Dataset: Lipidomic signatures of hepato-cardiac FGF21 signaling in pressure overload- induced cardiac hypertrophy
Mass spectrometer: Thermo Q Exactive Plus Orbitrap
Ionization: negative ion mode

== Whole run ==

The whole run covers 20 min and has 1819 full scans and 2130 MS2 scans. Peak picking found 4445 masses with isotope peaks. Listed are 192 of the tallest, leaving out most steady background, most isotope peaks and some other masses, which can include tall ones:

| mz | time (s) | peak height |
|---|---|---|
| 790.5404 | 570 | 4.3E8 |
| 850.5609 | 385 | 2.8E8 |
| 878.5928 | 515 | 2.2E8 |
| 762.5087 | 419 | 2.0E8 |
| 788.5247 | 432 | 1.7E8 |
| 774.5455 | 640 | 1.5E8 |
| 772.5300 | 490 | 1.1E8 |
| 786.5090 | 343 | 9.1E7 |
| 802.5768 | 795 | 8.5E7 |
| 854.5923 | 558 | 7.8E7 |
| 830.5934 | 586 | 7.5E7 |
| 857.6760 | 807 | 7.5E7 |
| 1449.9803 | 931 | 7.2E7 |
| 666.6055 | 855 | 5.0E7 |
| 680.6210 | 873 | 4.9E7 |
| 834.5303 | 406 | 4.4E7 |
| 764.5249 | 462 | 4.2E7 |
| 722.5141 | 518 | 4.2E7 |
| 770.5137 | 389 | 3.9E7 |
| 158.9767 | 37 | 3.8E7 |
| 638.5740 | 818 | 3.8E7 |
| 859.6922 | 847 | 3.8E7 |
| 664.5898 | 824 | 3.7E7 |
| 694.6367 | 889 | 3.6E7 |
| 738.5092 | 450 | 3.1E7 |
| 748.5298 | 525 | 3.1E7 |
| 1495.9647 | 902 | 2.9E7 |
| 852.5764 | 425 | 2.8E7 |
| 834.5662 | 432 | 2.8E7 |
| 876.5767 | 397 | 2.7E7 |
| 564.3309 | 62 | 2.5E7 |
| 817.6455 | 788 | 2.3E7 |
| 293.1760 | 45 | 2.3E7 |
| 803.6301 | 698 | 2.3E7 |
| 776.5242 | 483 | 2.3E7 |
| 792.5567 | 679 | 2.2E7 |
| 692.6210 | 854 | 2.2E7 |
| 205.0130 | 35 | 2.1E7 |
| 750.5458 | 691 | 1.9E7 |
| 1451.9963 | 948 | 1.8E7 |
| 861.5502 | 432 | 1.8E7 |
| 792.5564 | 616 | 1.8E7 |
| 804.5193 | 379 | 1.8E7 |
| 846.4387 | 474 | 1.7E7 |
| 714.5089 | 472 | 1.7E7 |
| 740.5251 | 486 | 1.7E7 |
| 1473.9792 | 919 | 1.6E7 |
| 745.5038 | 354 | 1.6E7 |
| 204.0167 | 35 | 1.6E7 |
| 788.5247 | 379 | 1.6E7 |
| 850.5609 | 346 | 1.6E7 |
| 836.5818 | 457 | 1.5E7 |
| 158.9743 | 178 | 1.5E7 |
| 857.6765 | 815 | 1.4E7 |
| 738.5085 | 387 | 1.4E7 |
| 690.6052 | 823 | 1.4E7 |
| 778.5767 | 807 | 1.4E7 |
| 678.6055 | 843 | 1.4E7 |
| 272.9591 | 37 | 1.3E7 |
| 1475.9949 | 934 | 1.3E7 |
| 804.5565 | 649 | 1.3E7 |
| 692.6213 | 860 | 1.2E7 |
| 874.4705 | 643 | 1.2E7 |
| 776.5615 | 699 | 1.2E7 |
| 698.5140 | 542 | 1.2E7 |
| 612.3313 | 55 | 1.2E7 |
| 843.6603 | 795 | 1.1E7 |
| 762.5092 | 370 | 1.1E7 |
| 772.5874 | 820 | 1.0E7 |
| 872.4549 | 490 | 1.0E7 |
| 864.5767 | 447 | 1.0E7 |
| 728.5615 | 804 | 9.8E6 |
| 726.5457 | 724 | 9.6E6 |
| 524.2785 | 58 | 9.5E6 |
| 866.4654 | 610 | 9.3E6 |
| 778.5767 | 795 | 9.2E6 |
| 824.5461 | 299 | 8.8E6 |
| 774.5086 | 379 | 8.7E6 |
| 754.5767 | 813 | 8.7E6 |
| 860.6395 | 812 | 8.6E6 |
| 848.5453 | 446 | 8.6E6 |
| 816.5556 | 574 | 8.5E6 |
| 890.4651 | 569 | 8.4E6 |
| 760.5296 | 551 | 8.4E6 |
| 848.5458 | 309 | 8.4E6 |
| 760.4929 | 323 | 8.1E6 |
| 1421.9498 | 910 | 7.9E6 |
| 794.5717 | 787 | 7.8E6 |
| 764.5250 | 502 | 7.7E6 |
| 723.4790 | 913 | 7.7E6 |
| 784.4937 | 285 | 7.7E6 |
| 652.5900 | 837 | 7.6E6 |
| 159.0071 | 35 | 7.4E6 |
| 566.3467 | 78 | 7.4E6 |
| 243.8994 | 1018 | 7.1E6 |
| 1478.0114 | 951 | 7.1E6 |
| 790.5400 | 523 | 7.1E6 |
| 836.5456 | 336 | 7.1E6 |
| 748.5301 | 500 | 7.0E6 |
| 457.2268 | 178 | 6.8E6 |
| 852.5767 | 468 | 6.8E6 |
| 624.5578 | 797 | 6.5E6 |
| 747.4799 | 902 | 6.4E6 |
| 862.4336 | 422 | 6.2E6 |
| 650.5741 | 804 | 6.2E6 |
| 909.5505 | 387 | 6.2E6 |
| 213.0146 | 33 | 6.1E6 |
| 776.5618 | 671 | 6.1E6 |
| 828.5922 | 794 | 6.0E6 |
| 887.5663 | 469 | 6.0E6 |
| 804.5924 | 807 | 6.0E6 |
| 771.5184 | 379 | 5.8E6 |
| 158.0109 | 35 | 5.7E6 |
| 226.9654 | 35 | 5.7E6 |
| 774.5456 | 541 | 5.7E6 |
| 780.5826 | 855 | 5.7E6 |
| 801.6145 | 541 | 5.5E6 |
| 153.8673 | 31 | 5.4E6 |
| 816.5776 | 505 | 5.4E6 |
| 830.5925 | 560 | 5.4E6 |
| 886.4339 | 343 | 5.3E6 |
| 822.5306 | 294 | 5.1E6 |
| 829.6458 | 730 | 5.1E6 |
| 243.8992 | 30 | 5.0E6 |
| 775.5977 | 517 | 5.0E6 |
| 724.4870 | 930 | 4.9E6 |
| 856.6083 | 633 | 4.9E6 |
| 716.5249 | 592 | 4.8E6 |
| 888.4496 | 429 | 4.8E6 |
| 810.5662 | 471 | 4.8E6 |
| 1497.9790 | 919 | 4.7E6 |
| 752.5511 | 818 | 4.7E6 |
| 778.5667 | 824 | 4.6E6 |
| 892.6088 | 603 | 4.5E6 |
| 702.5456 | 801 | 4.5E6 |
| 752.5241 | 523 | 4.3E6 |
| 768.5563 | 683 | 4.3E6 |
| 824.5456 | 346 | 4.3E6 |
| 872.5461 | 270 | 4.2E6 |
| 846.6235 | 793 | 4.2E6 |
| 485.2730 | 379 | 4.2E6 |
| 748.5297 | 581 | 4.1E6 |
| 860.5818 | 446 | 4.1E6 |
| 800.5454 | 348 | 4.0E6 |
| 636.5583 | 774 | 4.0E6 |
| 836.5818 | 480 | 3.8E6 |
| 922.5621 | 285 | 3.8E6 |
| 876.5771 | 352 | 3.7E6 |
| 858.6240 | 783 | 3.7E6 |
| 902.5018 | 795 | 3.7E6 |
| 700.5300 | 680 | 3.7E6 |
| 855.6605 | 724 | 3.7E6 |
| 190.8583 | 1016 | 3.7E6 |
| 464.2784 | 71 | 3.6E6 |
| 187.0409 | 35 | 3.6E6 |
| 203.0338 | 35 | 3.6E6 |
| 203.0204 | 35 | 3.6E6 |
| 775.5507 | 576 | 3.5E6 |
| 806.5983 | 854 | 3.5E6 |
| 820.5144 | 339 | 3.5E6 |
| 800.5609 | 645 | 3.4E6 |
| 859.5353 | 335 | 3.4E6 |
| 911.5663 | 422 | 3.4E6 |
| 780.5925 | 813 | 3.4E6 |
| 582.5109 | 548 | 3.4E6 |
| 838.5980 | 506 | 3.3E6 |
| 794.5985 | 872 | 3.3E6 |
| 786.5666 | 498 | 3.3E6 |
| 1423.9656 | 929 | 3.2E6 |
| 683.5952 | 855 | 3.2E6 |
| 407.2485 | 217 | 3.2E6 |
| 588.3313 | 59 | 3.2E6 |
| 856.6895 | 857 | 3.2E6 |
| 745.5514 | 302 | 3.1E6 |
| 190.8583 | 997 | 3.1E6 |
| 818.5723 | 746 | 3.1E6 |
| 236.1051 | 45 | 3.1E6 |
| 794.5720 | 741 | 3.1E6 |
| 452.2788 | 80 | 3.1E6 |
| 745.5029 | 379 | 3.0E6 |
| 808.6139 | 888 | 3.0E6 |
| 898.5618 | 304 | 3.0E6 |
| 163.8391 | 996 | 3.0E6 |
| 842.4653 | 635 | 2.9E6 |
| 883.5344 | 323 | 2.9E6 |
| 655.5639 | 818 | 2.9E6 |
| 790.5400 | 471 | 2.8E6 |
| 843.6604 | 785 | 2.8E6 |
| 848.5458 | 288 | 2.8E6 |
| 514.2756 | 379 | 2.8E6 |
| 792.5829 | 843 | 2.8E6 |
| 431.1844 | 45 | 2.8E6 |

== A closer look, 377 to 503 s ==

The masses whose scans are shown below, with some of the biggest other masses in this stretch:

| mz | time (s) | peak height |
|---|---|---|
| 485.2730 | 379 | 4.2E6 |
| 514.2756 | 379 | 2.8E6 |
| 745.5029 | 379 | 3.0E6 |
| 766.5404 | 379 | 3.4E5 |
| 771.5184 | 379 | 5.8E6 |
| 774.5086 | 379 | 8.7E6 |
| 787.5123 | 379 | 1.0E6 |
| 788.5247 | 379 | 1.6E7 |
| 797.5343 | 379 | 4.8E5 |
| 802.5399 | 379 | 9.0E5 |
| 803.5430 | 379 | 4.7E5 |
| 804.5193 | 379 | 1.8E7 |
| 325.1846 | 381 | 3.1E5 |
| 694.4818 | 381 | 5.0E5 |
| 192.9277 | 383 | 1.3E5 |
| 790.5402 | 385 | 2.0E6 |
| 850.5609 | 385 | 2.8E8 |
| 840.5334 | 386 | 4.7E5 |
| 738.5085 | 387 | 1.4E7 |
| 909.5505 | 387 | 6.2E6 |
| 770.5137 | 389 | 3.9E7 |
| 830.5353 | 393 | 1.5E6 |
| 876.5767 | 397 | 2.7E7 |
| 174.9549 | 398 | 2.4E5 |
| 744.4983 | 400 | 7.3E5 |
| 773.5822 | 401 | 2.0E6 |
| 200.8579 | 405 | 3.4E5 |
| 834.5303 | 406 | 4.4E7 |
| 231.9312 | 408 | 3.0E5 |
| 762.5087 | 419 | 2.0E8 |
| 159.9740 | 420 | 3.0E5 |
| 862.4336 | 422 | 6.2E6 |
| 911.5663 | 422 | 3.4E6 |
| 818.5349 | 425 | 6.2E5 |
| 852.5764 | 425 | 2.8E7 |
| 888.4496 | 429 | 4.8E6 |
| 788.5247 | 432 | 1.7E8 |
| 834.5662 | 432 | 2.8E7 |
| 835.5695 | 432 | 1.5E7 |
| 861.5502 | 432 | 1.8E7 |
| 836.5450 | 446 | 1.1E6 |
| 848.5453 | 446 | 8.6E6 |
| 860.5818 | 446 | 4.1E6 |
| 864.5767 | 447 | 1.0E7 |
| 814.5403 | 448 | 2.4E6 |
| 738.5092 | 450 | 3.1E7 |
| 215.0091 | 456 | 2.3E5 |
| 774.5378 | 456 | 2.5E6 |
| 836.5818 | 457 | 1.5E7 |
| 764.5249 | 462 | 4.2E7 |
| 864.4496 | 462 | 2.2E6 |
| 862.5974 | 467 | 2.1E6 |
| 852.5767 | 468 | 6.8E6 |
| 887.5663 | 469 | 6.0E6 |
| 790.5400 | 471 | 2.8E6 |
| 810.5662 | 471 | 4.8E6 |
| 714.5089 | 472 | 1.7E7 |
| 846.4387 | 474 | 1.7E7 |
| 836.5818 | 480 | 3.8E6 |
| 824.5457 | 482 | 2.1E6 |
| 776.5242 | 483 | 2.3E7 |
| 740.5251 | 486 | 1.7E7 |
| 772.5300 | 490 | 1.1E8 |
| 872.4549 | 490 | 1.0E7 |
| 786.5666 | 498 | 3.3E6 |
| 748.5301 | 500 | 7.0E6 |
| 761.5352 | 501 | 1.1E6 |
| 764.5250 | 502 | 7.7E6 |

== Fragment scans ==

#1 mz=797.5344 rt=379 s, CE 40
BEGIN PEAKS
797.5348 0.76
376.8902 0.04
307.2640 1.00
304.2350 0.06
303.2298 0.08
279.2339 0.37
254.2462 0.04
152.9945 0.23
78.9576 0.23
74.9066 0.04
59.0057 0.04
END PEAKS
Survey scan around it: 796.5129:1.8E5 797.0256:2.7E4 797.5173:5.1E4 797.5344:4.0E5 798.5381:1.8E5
phosphatidylglycerol (or its isomer BMP); PG 18:2_20:2; C44H79O10P; [M-H]-.
Annotated peaks: 797.5348: C44H78O10P- precursor | 307.2640: C20H35O2-

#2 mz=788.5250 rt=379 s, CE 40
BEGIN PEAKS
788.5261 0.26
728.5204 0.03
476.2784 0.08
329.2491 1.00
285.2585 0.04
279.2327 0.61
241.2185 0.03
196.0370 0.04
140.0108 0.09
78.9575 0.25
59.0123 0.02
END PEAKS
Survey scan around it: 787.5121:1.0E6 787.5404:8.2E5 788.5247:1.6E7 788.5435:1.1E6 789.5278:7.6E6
PE 18:2_22:5, C45H76NO8P, [M-H]-; phosphatidylethanolamine by its class-specific fragments.
Annotated peaks: 788.5261: C45H75NO8P- precursor | 476.2784: C23H43NO7P- | 329.2491: C22H33O2- | 285.2585: C21H33- | 279.2327: C18H31O2- | 140.0108: C2H7NO4P-

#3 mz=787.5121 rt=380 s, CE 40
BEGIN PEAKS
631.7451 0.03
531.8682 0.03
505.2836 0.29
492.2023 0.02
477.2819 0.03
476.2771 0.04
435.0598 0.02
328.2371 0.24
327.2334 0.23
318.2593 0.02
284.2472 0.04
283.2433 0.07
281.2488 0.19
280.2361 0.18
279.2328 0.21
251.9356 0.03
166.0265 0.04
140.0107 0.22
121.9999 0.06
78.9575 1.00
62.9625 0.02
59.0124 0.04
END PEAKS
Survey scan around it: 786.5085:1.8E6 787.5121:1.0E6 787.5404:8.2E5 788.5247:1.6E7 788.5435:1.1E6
Composition C45H73NO8P-; not identified further. What was isolated is the M+1 isotope of that ion.

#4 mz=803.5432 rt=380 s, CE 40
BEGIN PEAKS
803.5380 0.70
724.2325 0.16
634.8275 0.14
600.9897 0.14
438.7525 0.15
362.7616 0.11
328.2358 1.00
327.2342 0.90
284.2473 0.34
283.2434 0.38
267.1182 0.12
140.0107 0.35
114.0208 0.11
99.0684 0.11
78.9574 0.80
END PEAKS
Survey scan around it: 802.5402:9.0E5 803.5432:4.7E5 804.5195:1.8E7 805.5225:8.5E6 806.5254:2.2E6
Best ion formula, uncertain: C46H77NO8P-. What was isolated is the M+1 isotope of that ion.

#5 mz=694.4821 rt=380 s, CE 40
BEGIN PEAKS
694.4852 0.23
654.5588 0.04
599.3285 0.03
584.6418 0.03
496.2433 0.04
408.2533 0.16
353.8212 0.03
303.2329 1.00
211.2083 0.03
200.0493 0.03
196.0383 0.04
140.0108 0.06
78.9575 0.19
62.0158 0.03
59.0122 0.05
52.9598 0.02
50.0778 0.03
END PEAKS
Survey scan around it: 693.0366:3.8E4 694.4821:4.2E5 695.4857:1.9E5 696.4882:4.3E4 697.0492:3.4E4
Likely the lipid PE 34:3 (C39H72NO8P, [M-H-H2O]-). This ion alone may not settle the call.
Annotated peaks: 694.4852: C39H69NO7P- precursor | 303.2329: C20H31O2- | 196.0383: C5H11NO5P- | 140.0108: C2H7NO4P-

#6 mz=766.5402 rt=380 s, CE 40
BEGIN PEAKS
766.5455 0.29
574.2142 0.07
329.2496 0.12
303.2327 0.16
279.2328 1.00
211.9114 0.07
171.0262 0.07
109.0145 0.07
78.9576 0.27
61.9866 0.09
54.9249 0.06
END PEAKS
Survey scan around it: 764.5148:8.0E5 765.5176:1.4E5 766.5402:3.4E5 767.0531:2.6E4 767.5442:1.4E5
Ion C43H77NO8P-, likely [M-H]- of C43H78NO8P; structure open. Class: Glycerophospholipids.
Annotated peaks: 766.5455: C43H77NO8P- precursor | 303.2327: C20H31O2- | 279.2328: C18H31O2- | 109.0145: C2H5O5-

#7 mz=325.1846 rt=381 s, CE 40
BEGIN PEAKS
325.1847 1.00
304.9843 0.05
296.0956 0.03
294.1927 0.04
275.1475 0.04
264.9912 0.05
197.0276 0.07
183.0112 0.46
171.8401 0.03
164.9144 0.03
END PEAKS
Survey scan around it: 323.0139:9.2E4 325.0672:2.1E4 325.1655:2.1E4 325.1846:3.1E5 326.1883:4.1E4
Ion C18H29O3S-, likely [M-H]- of C18H30O3S; structure open. Class: Benzene and substituted derivatives. A better scan would help confirm this.
Chance of each structure for C18H30O3S [M-H]-: Dodecylbenzenesulfonic acid, CCCCCCCCCCCCc1ccc(S(=O)(=O)O)cc1 (0.26) | 2-dodecylbenzenesulfonic acid, CCCCCCCCCCCCc1ccccc1S(=O)(=O)O (0.09) | 4-dodecan-3-ylbenzenesulfonic acid, CCCCCCCCCC(CC)c1ccc(S(=O)(=O)O)cc1 (0.07) | something else (0.58)
Annotated peaks: 325.1847: C18H29O3S- precursor | 275.1475: C17H23OS- | 197.0276: C9H9O3S- | 183.0112: C8H7O3S-

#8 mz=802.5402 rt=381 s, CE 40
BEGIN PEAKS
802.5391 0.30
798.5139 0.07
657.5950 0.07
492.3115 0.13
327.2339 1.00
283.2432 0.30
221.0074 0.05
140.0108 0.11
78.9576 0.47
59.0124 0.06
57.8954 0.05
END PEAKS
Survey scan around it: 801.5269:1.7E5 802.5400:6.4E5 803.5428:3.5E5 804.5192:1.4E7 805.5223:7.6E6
Best ion formula, uncertain: C46H77NO8P-.
Annotated peaks: 802.5391: C46H77NO8P- precursor | 492.3115: C31H42NO4- | 283.2432: C21H31- | 140.0108: C2H7NO4P-

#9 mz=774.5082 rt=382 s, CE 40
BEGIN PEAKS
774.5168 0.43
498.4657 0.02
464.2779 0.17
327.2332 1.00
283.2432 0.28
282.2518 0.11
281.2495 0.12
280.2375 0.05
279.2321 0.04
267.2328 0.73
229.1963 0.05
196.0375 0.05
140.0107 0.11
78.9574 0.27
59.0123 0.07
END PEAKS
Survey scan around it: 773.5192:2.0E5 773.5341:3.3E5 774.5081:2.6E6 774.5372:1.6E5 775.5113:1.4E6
Fragments are those of a phosphatidylethanolamine. Mass fits PE 17:1_22:6, C44H74NO8P, as [M-H]-.
Annotated peaks: 464.2779: C22H43NO7P- | 327.2332: C22H31O2- | 283.2432: C21H31- | 279.2321: C18H31O2- | 267.2328: C17H31O2- | 229.1963: C17H25- | 196.0375: C5H11NO5P- | 140.0107: C2H7NO4P-

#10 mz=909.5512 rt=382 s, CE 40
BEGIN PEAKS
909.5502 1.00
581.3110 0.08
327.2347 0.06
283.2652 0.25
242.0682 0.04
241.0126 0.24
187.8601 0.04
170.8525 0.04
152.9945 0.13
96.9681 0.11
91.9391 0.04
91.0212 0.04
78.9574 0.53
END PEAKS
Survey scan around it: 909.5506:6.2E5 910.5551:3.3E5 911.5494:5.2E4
Composition C49H82O13P-; not identified further. A better scan would help confirm this.

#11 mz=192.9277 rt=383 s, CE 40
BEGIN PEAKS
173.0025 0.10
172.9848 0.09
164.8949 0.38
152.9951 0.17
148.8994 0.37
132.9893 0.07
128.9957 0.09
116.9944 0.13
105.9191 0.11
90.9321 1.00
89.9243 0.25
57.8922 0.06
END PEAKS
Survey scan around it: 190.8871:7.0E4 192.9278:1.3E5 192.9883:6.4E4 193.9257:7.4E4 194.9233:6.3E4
Reads as inorganic or metal-containing ion.

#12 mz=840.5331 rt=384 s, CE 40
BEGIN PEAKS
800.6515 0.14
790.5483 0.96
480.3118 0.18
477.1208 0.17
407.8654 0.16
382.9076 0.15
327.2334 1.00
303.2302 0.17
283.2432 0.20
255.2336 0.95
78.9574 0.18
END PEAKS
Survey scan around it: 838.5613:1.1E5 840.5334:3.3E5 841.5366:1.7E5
Best ion formula, uncertain: C46H80ClNO8P-.
Annotated peaks: 327.2334: C22H31O2- | 283.2432: C21H31- | 255.2336: C16H31O2-

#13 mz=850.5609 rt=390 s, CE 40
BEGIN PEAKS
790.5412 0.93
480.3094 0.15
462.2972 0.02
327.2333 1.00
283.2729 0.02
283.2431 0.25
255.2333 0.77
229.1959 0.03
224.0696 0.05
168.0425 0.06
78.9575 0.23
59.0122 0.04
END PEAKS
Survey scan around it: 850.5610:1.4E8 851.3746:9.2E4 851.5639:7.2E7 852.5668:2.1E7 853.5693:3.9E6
Level 3: PC 16:0_22:6 | C46H80NO8P | [M+HCOO]-.
Annotated peaks: 480.3094: C23H47NO7P- | 327.2333: C22H31O2- | 283.2431: C21H31- | 255.2333: C16H31O2- | 224.0696: C7H15NO5P- | 168.0425: C4H11NO4P-

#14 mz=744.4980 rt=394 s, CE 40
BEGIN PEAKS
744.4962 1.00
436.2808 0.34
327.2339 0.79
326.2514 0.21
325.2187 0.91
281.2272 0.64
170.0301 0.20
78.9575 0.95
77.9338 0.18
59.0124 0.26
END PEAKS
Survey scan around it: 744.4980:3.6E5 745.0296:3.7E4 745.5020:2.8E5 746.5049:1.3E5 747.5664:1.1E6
Composition C43H71NO7P-; not identified further.

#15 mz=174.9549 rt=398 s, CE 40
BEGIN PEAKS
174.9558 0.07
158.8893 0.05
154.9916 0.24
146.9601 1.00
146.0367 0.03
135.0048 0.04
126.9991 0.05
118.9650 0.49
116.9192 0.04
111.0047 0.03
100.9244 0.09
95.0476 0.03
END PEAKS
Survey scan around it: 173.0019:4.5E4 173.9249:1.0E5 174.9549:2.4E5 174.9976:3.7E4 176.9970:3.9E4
Reads as inorganic or metal-containing ion.

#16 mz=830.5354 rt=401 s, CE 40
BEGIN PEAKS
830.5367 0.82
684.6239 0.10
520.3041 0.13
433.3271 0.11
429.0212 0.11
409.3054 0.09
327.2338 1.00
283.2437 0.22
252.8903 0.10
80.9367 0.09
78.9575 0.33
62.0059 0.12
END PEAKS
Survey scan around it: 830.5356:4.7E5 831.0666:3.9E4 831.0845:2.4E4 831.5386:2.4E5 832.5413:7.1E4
Ion C47H77NO9P-, likely [M-H]- of C47H78NO9P; structure open. Class: Glycerophospholipids.
Chance of each structure for C47H78NO9P [M-H]-: CCC=CCC=CCC=CCC=CCC=CCC=CCCC(=O)OC(COC(=O)CCC=CCCCCCCCCCCCCC)COP(=O)(O)OCC(N)C(C)=O (0.11) | CCC=CCC=CCC=CCC=CCC=CCC=CCCC(=O)OCC(COP(=O)(O)OCCNC(=O)CCCCCCCC=CCCCCCCCC)OC(C)=O (0.10) | CCC=CCC=CCC=CCC=CCC=CCC=CCCC(=O)OC(COC(C)=O)COP(=O)(O)OCCNC(=O)CCCCCCCC=CCCCCCCCC (0.10) | CCC=CCC=CCC=CCC=CCC=CCC=CCCC(=O)OCC(COP(=O)(O)OCCNC(=O)CCCCC)OC(=O)CCCCCCCC=CCCCC (0.04) | CCC=CCC=CCC=CCC=CCC=CCC=CCCC(=O)OC(COC(=O)CCCCCCCC=CCCCC)COP(=O)(O)OCCNC(=O)CCCCC (0.04) | something else (0.61)
Annotated peaks: 830.5367: C47H77NO9P- precursor | 520.3041: C25H47NO8P- | 283.2437: C21H31-

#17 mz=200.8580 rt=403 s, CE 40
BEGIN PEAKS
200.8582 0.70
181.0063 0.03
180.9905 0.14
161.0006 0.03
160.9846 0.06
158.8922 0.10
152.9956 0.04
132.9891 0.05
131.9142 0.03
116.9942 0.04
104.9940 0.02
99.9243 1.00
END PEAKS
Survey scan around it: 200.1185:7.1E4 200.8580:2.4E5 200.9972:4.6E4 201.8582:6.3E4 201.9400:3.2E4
Reads as inorganic or metal-containing ion.

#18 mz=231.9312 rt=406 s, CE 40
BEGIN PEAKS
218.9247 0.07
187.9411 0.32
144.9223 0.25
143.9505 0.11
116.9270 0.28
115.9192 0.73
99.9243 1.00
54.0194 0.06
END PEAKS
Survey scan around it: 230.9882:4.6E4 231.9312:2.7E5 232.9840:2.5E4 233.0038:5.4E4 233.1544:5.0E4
Reads as inorganic or metal-containing ion.

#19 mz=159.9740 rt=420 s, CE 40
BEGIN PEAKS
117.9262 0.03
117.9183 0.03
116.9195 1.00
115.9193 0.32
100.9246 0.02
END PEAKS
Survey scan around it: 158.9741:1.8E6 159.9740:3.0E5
Reads as inorganic or metal-containing ion.

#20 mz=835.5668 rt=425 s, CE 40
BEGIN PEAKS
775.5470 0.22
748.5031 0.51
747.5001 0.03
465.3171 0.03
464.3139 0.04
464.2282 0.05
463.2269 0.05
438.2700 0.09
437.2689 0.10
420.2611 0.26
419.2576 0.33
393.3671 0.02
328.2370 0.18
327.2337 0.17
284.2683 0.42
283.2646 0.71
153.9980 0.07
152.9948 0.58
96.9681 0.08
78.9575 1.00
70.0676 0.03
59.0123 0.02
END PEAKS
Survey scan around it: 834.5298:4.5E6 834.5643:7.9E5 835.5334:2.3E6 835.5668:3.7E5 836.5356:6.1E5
Composition C47H81NO9P-; not identified further. Class: Glycerophospholipids. What was isolated is the M+1 isotope of that ion. The spectrum may be mixed.

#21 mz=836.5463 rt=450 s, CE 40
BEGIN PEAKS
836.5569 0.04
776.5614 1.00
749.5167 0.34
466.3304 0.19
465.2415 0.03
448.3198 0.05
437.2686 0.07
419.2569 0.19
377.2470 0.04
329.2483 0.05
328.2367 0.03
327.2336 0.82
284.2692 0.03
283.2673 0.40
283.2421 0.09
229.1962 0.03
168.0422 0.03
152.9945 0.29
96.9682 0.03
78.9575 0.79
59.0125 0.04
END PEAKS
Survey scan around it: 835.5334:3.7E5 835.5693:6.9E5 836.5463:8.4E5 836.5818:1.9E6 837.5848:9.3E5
Ion C46H79NO10P-, likely [M-H]- of C46H80NO10P; structure open. Class: Glycerophospholipids.
Annotated peaks: 466.3304: C23H49NO6P- | 448.3198: C23H47NO5P- | 437.2686: C28H37O4- | 419.2569: C21H40O6P- | 329.2483: C22H33O2- | 283.2421: C21H31-

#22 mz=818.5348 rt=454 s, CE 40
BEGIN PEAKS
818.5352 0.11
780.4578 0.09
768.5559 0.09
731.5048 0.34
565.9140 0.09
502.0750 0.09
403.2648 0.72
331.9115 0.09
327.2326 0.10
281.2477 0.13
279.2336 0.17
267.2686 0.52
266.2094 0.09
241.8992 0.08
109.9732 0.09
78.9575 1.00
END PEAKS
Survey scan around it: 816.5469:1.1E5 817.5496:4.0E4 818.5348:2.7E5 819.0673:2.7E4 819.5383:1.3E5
Best ion formula, uncertain: C46H77NO9P-. This ion alone may not settle the call.
Annotated peaks: 818.5352: C46H77NO9P- precursor | 403.2648: C28H35O2- | 327.2326: C22H31O2- | 281.2477: C18H33O2- | 279.2336: C18H31O2- | 267.2686: C18H35O-

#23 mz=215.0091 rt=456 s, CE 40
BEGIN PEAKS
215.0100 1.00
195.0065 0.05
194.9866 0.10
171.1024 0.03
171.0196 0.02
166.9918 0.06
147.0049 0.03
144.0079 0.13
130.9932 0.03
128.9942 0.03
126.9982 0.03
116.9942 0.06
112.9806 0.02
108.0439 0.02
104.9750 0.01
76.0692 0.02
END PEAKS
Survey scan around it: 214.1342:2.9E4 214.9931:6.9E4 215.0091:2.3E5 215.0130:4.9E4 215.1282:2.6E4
Losses from the precursor: CO2 to 171.0196.

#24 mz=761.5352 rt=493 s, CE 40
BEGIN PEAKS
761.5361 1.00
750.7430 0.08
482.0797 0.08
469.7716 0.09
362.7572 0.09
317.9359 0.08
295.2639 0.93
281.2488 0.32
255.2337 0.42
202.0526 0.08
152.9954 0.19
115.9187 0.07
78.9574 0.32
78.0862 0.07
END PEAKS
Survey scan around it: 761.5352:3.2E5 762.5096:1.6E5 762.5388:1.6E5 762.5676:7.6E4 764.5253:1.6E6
The fragments point to phosphatidylglycerol (or its isomer BMP): PG 16:0_19:1, C41H79O10P, [M-H]-. Double-bond positions are not determined.
Annotated peaks: 761.5361: C41H78O10P- precursor | 295.2639: C19H35O2- | 281.2488: C18H33O2- | 152.9954: C3H6O5P-

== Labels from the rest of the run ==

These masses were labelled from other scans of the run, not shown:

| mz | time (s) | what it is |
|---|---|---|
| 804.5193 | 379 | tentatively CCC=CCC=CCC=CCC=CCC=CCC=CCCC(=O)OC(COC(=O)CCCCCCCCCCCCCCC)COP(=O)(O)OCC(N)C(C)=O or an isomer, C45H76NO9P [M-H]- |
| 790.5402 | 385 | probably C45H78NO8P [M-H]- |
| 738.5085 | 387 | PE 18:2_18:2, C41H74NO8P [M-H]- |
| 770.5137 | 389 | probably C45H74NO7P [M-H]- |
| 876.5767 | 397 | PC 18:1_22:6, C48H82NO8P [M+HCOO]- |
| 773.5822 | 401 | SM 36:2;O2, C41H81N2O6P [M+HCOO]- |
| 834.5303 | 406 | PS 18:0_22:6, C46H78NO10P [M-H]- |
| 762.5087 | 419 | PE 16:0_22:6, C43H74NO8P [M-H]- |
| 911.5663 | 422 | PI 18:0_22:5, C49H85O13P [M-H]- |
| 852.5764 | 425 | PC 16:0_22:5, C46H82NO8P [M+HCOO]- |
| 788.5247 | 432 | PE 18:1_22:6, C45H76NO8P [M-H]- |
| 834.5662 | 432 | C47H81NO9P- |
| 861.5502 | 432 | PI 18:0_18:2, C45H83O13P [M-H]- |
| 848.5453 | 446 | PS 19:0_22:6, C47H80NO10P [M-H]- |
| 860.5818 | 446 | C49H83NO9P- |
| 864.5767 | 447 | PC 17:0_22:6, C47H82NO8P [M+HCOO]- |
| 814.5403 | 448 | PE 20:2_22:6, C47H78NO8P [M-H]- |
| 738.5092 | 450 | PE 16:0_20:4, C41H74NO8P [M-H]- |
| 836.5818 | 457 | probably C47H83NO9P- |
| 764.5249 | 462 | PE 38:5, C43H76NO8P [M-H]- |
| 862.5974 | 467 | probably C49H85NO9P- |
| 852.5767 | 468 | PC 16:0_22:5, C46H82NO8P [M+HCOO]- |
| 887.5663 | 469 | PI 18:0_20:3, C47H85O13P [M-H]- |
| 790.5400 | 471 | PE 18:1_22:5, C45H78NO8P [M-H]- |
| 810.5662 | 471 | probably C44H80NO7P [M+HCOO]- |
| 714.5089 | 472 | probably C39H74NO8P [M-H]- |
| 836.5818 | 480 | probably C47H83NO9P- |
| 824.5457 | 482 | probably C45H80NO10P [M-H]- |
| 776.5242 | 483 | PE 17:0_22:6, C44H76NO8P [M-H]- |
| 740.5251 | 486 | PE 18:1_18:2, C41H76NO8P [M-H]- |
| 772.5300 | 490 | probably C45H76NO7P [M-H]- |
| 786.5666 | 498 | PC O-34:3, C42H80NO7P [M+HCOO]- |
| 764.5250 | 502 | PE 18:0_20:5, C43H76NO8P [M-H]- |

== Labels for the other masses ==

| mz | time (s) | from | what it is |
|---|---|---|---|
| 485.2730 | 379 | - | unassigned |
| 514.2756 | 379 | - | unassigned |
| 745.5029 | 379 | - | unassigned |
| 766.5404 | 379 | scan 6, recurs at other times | probably C43H78NO8P [M-H]- (perhaps background, or a peak's tail) |
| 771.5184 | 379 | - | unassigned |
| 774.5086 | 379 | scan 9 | PE 17:1_22:6, C44H74NO8P [M-H]- |
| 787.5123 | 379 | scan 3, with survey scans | probably an isotope peak of 786.5086 |
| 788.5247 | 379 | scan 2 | PE 18:2_22:5, C45H76NO8P [M-H]- |
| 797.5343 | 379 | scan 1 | PG 18:2_20:2 or its isomer BMP, C44H79O10P [M-H]- |
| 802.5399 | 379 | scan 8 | tentatively C46H77NO8P- |
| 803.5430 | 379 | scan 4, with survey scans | probably an isotope peak of 802.5399 |
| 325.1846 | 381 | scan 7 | probably C18H30O3S [M-H]- |
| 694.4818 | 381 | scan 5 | likely PE 34:3, C39H72NO8P [M-H-H2O]- |
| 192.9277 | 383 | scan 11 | probably an inorganic or metal-containing ion |
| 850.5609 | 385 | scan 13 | PC 16:0_22:6, C46H80NO8P [M+HCOO]- |
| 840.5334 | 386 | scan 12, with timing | probably [M+Cl]- of the molecule that gives 850.5609 (PC 16:0_22:6) |
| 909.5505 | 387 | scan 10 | probably C49H82O13P- |
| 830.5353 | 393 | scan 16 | probably C47H78NO9P [M-H]- |
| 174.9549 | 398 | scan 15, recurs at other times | probably an inorganic or metal-containing ion (perhaps background, or a peak's tail) |
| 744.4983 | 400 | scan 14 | probably C43H71NO7P- |
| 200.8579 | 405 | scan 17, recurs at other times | probably an inorganic or metal-containing ion (perhaps background, or a peak's tail) |
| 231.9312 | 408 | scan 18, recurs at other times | probably an inorganic or metal-containing ion (perhaps background, or a peak's tail) |
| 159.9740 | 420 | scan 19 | probably an inorganic or metal-containing ion |
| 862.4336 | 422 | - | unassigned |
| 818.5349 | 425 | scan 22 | tentatively C46H77NO9P- |
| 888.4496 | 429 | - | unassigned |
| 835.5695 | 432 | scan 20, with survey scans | probably an isotope peak of 834.5662 |
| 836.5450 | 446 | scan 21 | probably C46H80NO10P [M-H]- |
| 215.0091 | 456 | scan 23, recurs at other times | unassigned (perhaps background, or a peak's tail) |
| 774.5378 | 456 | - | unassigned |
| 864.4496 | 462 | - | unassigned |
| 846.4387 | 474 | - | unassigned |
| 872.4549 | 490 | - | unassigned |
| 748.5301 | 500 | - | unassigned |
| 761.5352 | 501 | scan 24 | PG 16:0_19:1 or its isomer BMP, C41H79O10P [M-H]- |

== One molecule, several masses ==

- At 385 s, 2 masses probably come from one molecule, PC 16:0_22:6 (C46H80NO8P): 850.5609 [M+HCOO]- and 840.5334 [M+Cl]-.